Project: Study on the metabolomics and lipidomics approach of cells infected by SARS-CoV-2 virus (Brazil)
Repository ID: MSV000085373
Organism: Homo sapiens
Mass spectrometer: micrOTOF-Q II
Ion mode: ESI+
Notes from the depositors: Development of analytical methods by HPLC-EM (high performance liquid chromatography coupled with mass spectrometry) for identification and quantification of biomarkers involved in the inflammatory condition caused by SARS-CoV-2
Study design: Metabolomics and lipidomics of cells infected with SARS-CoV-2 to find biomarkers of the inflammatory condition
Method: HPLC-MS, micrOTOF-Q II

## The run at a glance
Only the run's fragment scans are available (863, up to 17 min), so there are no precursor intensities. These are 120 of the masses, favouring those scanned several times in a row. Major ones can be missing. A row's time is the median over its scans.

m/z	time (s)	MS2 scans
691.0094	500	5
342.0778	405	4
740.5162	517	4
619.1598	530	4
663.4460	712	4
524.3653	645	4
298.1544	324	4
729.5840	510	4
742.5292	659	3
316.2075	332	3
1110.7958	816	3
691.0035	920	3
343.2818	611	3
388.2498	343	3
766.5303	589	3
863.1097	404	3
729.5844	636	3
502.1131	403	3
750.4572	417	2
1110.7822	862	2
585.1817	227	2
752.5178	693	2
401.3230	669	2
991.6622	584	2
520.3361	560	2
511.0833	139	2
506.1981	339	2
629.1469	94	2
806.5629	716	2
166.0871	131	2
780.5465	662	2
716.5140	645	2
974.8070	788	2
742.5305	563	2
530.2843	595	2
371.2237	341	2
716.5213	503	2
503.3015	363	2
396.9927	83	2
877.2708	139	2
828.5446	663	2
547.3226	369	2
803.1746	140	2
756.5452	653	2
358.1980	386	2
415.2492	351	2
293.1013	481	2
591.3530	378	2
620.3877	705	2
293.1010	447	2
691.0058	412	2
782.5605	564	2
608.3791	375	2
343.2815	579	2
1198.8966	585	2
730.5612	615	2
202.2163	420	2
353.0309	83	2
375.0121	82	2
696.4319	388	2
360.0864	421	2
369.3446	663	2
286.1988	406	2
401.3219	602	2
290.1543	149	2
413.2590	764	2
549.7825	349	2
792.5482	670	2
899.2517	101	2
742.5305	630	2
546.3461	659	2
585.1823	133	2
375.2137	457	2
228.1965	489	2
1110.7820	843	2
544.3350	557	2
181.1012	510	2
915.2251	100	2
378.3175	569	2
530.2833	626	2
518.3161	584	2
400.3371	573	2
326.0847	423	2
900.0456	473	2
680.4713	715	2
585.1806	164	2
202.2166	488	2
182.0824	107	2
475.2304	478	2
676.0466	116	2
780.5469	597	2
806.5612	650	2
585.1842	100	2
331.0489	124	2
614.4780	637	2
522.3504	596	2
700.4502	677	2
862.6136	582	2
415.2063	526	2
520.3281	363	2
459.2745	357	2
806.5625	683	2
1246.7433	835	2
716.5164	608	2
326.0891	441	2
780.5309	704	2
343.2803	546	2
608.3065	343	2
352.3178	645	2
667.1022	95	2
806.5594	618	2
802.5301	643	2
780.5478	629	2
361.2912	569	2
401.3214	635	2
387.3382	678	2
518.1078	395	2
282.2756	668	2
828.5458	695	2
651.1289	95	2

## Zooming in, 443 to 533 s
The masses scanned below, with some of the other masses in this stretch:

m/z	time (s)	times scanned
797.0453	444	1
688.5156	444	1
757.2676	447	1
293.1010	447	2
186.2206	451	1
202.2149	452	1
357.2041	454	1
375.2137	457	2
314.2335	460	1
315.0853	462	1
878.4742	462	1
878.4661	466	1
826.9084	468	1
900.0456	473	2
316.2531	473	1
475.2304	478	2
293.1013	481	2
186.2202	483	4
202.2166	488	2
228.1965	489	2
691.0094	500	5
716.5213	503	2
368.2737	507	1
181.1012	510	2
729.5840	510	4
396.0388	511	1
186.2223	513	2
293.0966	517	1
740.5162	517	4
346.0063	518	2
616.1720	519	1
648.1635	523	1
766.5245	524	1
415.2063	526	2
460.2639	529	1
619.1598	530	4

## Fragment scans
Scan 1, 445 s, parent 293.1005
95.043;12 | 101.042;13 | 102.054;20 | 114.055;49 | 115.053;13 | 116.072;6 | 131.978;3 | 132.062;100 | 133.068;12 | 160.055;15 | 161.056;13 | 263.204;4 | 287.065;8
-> Low-mass fragments fit 114.055 C5H8NO2+, 102.054 C4H8NO2+.

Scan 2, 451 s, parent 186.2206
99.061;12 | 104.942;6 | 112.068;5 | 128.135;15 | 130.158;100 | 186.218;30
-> Ion formula C12H28N+; adduct and structure open. Class: Organonitrogen compounds.
Peaks:
130.158 C8H20N+ (loss of C4H8)

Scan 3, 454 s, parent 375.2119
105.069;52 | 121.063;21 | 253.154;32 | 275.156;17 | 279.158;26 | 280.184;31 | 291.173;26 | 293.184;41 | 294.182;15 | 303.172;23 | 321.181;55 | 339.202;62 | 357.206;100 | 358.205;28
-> [M+H]+ of C22H30O5; best candidate, uncertain: methylprednisolone, CC1CC2C(C(O)CC3(C)C2CCC3(O)C(=O)CO)C2(C)C=CC(=O)C=C12.
Structure candidates for C22H30O5 [M+H]+, most likely first:
methylprednisolone, CC1CC2C(C(O)CC3(C)C2CCC3(O)C(=O)CO)C2(C)C=CC(=O)C=C12, p=0.56
something else, p=0.44
Peaks:
357.206 C22H29O4+ (loss of H2O)
321.181 C22H25O2+ (loss of 3 H2O)
303.172 C22H23O+
294.182 C17H26O4+•
291.173 C21H23O+
279.158 C16H23O4+ (loss of C6H8O)
105.069 C8H9+

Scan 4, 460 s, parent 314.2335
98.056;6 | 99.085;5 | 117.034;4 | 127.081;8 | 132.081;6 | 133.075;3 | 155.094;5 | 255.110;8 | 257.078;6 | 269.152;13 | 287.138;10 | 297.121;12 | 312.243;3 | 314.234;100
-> Low-mass fragments fit 133.075 C8H9N2+.

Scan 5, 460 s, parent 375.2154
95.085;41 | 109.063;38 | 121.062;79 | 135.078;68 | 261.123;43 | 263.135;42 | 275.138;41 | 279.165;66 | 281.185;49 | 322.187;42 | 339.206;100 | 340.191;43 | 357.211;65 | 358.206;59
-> Low-mass fragments fit 95.085 C7H11+.

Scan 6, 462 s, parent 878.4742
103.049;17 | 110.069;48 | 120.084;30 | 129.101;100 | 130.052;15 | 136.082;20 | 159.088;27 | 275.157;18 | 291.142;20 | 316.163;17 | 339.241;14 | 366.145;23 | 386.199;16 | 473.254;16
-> Low-mass fragments fit 103.049 C3H7N2O2+.

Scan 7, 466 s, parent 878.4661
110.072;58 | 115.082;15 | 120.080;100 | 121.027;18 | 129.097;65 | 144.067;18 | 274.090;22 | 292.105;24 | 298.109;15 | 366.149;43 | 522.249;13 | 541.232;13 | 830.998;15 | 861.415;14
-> Low-mass fragments fit 120.080 C8H10N+. Commonly read as 120.080 (phenylalanine immonium), though other structures fit.

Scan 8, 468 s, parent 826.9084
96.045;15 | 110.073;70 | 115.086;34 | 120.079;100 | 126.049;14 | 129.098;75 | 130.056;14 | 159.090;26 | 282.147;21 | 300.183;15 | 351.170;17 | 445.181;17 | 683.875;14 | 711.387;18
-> Low-mass fragments fit 115.086 C5H11N2O+, 96.045 C5H6NO+.

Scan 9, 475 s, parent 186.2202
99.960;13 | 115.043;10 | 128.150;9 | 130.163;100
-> Ion formula C12H28N+; adduct and structure open. Much of the strong signal is not assigned to this ion.

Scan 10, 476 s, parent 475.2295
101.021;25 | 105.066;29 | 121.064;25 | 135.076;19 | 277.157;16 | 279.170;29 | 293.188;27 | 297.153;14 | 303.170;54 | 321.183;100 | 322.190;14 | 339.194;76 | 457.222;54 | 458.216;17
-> [M+H]+ of C26H34O8; probably Methylprednisolone hemisuccinate, CC1CC2C(C(O)CC3(C)C2CCC3(O)C(=O)COC(=O)CCC(=O)O)C2(C)C=CC(=O)C=C12 or a near isomer.
Structure candidates for C26H34O8 [M+H]+, most likely first:
Methylprednisolone hemisuccinate, CC1CC2C(C(O)CC3(C)C2CCC3(O)C(=O)COC(=O)CCC(=O)O)C2(C)C=CC(=O)C=C12, p=0.24
CC1CC2C(C(OC(=O)CCC(=O)O)CC3(C)C2CCC3(O)C(=O)CO)C2(C)C=CC(=O)C=C12, p=0.14
CC1CC2C(C(O)CC3(C)C2CCC3(OC(=O)CCC(=O)O)C(=O)CO)C2(C)C=CC(=O)C=C12, p=0.12
CC1=CC(=O)C=C2CCC3C(C(O)CC4(C)C3CCC4(O)C(=O)COC(=O)CCC(=O)O)C12C, p=0.10
something else, p=0.40
Peaks:
457.222 C26H33O7+ (loss of H2O)
339.194 C22H27O3+ (loss of C4H8O5)
322.190 C22H26O2+•
321.183 C22H25O2+ (loss of C4H10O6)
297.153 C12H25O8+ (loss of C14H10)
293.188 C21H25O+ (loss of C5H10O7)
277.157 C20H21O+ (loss of C6H14O7)
121.064 C8H9O+

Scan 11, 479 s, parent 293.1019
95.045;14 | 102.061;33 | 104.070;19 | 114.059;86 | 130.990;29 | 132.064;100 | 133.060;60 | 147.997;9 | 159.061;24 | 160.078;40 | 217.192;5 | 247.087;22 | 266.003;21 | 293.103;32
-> Low-mass fragments fit 104.070 C4H10NO2+.

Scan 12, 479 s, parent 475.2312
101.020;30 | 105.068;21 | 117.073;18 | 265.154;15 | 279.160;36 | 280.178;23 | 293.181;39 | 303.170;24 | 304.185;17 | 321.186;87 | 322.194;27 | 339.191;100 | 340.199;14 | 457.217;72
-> Ion formula probably C26H35O8+. This scan alone may not settle the call. Much of the strong signal is not assigned to this ion.

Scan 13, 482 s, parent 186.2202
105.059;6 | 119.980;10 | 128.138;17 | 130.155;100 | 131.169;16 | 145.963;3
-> Ion formula C12H28N+; adduct and structure open. This scan alone may not settle the call. Much of the strong signal is not assigned to this ion.

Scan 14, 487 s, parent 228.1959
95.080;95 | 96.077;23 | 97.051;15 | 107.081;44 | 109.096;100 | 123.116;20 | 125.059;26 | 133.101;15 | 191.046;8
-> Low-mass fragments fit 123.116 C9H15+.

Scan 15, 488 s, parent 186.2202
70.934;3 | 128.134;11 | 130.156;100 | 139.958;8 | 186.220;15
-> Ion formula C12H28N+; adduct and structure open. Much of the strong signal is not assigned to this ion.

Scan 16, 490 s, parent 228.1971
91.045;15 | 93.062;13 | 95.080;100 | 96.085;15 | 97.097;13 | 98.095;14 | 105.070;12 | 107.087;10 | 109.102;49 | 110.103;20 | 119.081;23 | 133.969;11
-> Not annotated.

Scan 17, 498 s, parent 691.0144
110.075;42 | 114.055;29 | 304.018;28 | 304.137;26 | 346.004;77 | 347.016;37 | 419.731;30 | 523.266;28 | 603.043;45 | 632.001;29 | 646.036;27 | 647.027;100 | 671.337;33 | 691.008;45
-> Losses from the precursor: CO2 to 647.027. Low-mass fragments fit 114.055 C5H8NO2+.

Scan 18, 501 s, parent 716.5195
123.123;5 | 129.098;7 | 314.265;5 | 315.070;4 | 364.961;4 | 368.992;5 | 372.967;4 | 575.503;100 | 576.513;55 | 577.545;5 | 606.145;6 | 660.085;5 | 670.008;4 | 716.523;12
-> PE 34:2, C39H74NO8P, [M+H]+; phosphatidylethanolamine by its class-specific fragments. Only the total of carbons and double bonds is known.
Peaks:
716.523 C39H75NO8P+ precursor
575.503 C37H67O4+ (loss of C2H8NO4P)
314.265 C18H36NO3+

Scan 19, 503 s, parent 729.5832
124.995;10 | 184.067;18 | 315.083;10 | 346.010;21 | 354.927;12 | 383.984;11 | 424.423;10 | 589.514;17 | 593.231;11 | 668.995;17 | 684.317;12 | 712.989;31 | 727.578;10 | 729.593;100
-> Ion formula probably C41H82N2O6P+.

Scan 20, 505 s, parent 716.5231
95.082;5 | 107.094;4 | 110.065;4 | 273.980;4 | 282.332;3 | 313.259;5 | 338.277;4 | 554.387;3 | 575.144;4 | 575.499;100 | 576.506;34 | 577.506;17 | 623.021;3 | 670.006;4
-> A weak lead: PE 34:2, C39H74NO8P, [M+H]+. This scan alone may not settle the call.
Peaks:
576.506 C33H71NO4P+ (loss of C6H4O4)
575.499 C37H67O4+ (loss of C2H8NO4P)

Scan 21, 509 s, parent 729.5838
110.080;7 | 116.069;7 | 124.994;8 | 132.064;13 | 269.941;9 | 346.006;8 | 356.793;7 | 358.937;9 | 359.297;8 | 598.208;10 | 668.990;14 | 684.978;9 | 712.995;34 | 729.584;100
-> Low-mass fragments fit 132.064 C5H10NO3+.

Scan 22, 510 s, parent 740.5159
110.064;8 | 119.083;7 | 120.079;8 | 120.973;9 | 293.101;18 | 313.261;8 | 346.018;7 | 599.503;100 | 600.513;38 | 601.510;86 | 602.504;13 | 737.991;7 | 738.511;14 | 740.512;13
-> PE 36:4, C41H74NO8P, [M+H]+; phosphatidylethanolamine by its class-specific fragments.
Peaks:
740.512 C41H75NO8P+ precursor
599.503 C39H67O4+ (loss of C2H8NO4P)

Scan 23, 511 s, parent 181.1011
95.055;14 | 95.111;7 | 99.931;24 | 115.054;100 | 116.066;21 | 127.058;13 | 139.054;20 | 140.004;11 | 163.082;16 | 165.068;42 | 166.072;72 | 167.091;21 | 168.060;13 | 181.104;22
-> Ion formula probably C14H13+. The call may need more than this one scan. Much of the strong signal is not assigned to this ion.

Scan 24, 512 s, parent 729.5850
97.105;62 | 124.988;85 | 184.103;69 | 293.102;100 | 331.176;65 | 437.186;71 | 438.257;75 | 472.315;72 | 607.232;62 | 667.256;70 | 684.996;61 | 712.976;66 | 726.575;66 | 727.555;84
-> Ion formula probably C41H82N2O6P+. This scan alone may not settle the call.

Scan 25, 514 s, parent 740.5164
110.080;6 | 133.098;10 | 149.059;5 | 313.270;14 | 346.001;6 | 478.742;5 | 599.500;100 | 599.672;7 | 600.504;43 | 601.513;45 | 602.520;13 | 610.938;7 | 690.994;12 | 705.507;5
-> Lipid: PE 36:4 (C41H74NO8P, [M+H]+).
Peaks:
601.513 C39H69O4+ (loss of C2H6NO4P)
599.500 C39H67O4+ (loss of C2H8NO4P)
313.270 C19H37O3+
149.059 C9H9O2+

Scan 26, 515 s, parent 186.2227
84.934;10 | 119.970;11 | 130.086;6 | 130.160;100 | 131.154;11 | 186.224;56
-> Losses from the precursor: C4H8 to 130.160.

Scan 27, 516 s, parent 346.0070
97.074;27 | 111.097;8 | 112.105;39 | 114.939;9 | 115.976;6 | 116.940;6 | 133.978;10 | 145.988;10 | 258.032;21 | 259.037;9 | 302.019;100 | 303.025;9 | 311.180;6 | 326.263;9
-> Losses from the precursor: CO2 to 302.019.

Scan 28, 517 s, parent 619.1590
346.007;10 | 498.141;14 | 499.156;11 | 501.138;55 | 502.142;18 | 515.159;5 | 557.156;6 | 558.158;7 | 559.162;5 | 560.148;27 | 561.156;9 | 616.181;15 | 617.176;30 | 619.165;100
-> Ion formula probably C27H32NaO15+. This scan alone may not settle the call.
Peaks:
619.165 C27H32NaO15+ precursor
558.158 C24H30O15+•
557.156 C26H30NaO12+ (loss of CH2O3)

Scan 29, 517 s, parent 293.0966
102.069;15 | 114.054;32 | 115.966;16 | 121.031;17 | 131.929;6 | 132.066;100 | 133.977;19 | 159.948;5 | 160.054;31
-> [M+H]+ of C10H16N2O8; probably EDTA, O=C(O)CN(CCN(CC(=O)O)CC(=O)O)CC(=O)O or a near isomer. Class: Carboxylic acids and derivatives.
Structure candidates for C10H16N2O8 [M+H]+, most likely first:
EDTA, O=C(O)CN(CCN(CC(=O)O)CC(=O)O)CC(=O)O, p=0.36
O=CC(O)N(CCN(CC(=O)O)CC(=O)O)CC(=O)O, p=0.06
something else, p=0.58
Peaks:
132.066 C5H10NO3+ (loss of C5H7NO5)
114.054 C5H8NO2+ (loss of C5H9NO6)

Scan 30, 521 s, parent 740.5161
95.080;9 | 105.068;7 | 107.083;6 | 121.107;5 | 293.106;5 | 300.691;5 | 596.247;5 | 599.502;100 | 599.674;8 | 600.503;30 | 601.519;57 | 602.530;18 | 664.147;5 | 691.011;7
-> PE 36:4, C41H74NO8P, [M+H]+; phosphatidylethanolamine by its class-specific fragments.
Peaks:
601.519 C39H69O4+ (loss of C2H6NO4P)
599.502 C39H67O4+ (loss of C2H8NO4P)

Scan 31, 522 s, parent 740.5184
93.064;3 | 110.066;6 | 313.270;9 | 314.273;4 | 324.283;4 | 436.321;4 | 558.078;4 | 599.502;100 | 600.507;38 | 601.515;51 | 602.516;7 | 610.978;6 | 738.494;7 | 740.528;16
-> Level 3: PE 36:4 | C41H74NO8P | [M+H]+.
Peaks:
601.515 C39H69O4+ (loss of C2H6NO4P)
599.502 C39H67O4+ (loss of C2H8NO4P)
313.270 C19H37O3+

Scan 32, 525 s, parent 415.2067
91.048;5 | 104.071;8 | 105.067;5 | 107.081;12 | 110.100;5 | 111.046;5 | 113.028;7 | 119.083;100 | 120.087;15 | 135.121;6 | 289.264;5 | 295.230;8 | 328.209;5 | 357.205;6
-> Ion formula probably C24H31O6+. This scan alone may not settle the call. Much of the strong signal is not assigned to this ion.

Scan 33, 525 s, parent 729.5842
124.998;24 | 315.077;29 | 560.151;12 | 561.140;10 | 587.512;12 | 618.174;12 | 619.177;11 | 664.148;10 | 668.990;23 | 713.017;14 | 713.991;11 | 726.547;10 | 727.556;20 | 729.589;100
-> Ion formula probably C41H82N2O6P+.

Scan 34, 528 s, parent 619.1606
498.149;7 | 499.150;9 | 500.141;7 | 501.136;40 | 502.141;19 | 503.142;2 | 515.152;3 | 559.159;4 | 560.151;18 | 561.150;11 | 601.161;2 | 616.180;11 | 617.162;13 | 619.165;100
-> Ion formula probably C27H32NaO15+.

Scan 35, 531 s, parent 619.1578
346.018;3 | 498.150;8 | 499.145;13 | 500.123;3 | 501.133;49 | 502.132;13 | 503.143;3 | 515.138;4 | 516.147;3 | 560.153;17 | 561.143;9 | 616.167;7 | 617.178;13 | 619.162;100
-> Ion formula C27H32NaO15+; adduct and structure open.
Peaks:
619.162 C27H32NaO15+ precursor
560.153 C27H28O13+•
502.132 C21H26O14+•
499.145 C22H27O13+ (loss of C5H5NaO2)

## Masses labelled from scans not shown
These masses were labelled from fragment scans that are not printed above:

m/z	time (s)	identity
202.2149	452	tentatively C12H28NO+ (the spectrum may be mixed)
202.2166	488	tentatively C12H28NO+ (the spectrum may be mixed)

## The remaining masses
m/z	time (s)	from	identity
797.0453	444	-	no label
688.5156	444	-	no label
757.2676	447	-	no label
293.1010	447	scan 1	no label
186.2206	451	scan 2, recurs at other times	C12H28N+ (perhaps background, or a peak's tail)
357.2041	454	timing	probably [M+H-H2O]+ of the molecule that gives 375.2137 (tentatively methylprednisolone)
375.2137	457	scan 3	tentatively methylprednisolone, C22H30O5 [M+H]+
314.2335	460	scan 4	no label
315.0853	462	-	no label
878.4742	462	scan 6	no label
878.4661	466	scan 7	no label
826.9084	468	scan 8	no label
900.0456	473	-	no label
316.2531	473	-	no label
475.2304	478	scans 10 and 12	likely Methylprednisolone hemisuccinate or an isomer, C26H34O8 [M+H]+
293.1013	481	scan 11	no label
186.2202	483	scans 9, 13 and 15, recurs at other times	probably C12H28N+ (the spectrum may be mixed) (perhaps background, or a peak's tail)
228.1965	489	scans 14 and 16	no label
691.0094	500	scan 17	no label
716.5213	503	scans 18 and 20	PE 34:2, C39H74NO8P [M+H]+
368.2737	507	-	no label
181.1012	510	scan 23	tentatively C14H13+ (the spectrum may be mixed)
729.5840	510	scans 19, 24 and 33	tentatively C41H82N2O6P+
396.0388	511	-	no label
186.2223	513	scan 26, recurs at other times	no label (perhaps background, or a peak's tail)
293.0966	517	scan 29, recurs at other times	likely EDTA or an isomer, C10H16N2O8 [M+H]+, usually a lab contaminant (perhaps background, or a peak's tail)
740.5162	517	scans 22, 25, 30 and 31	PE 36:4, C41H74NO8P [M+H]+
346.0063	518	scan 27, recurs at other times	no label (perhaps background, or a peak's tail)
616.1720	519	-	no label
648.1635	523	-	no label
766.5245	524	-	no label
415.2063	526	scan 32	tentatively C24H31O6+ (the spectrum may be mixed)
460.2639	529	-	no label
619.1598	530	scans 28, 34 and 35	tentatively C27H32NaO15+

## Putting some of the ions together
- At 457 s, 2 masses probably come from one molecule, tentatively methylprednisolone (C22H30O5): 375.2137 [M+H]+ and 357.2041 [M+H-H2O]+.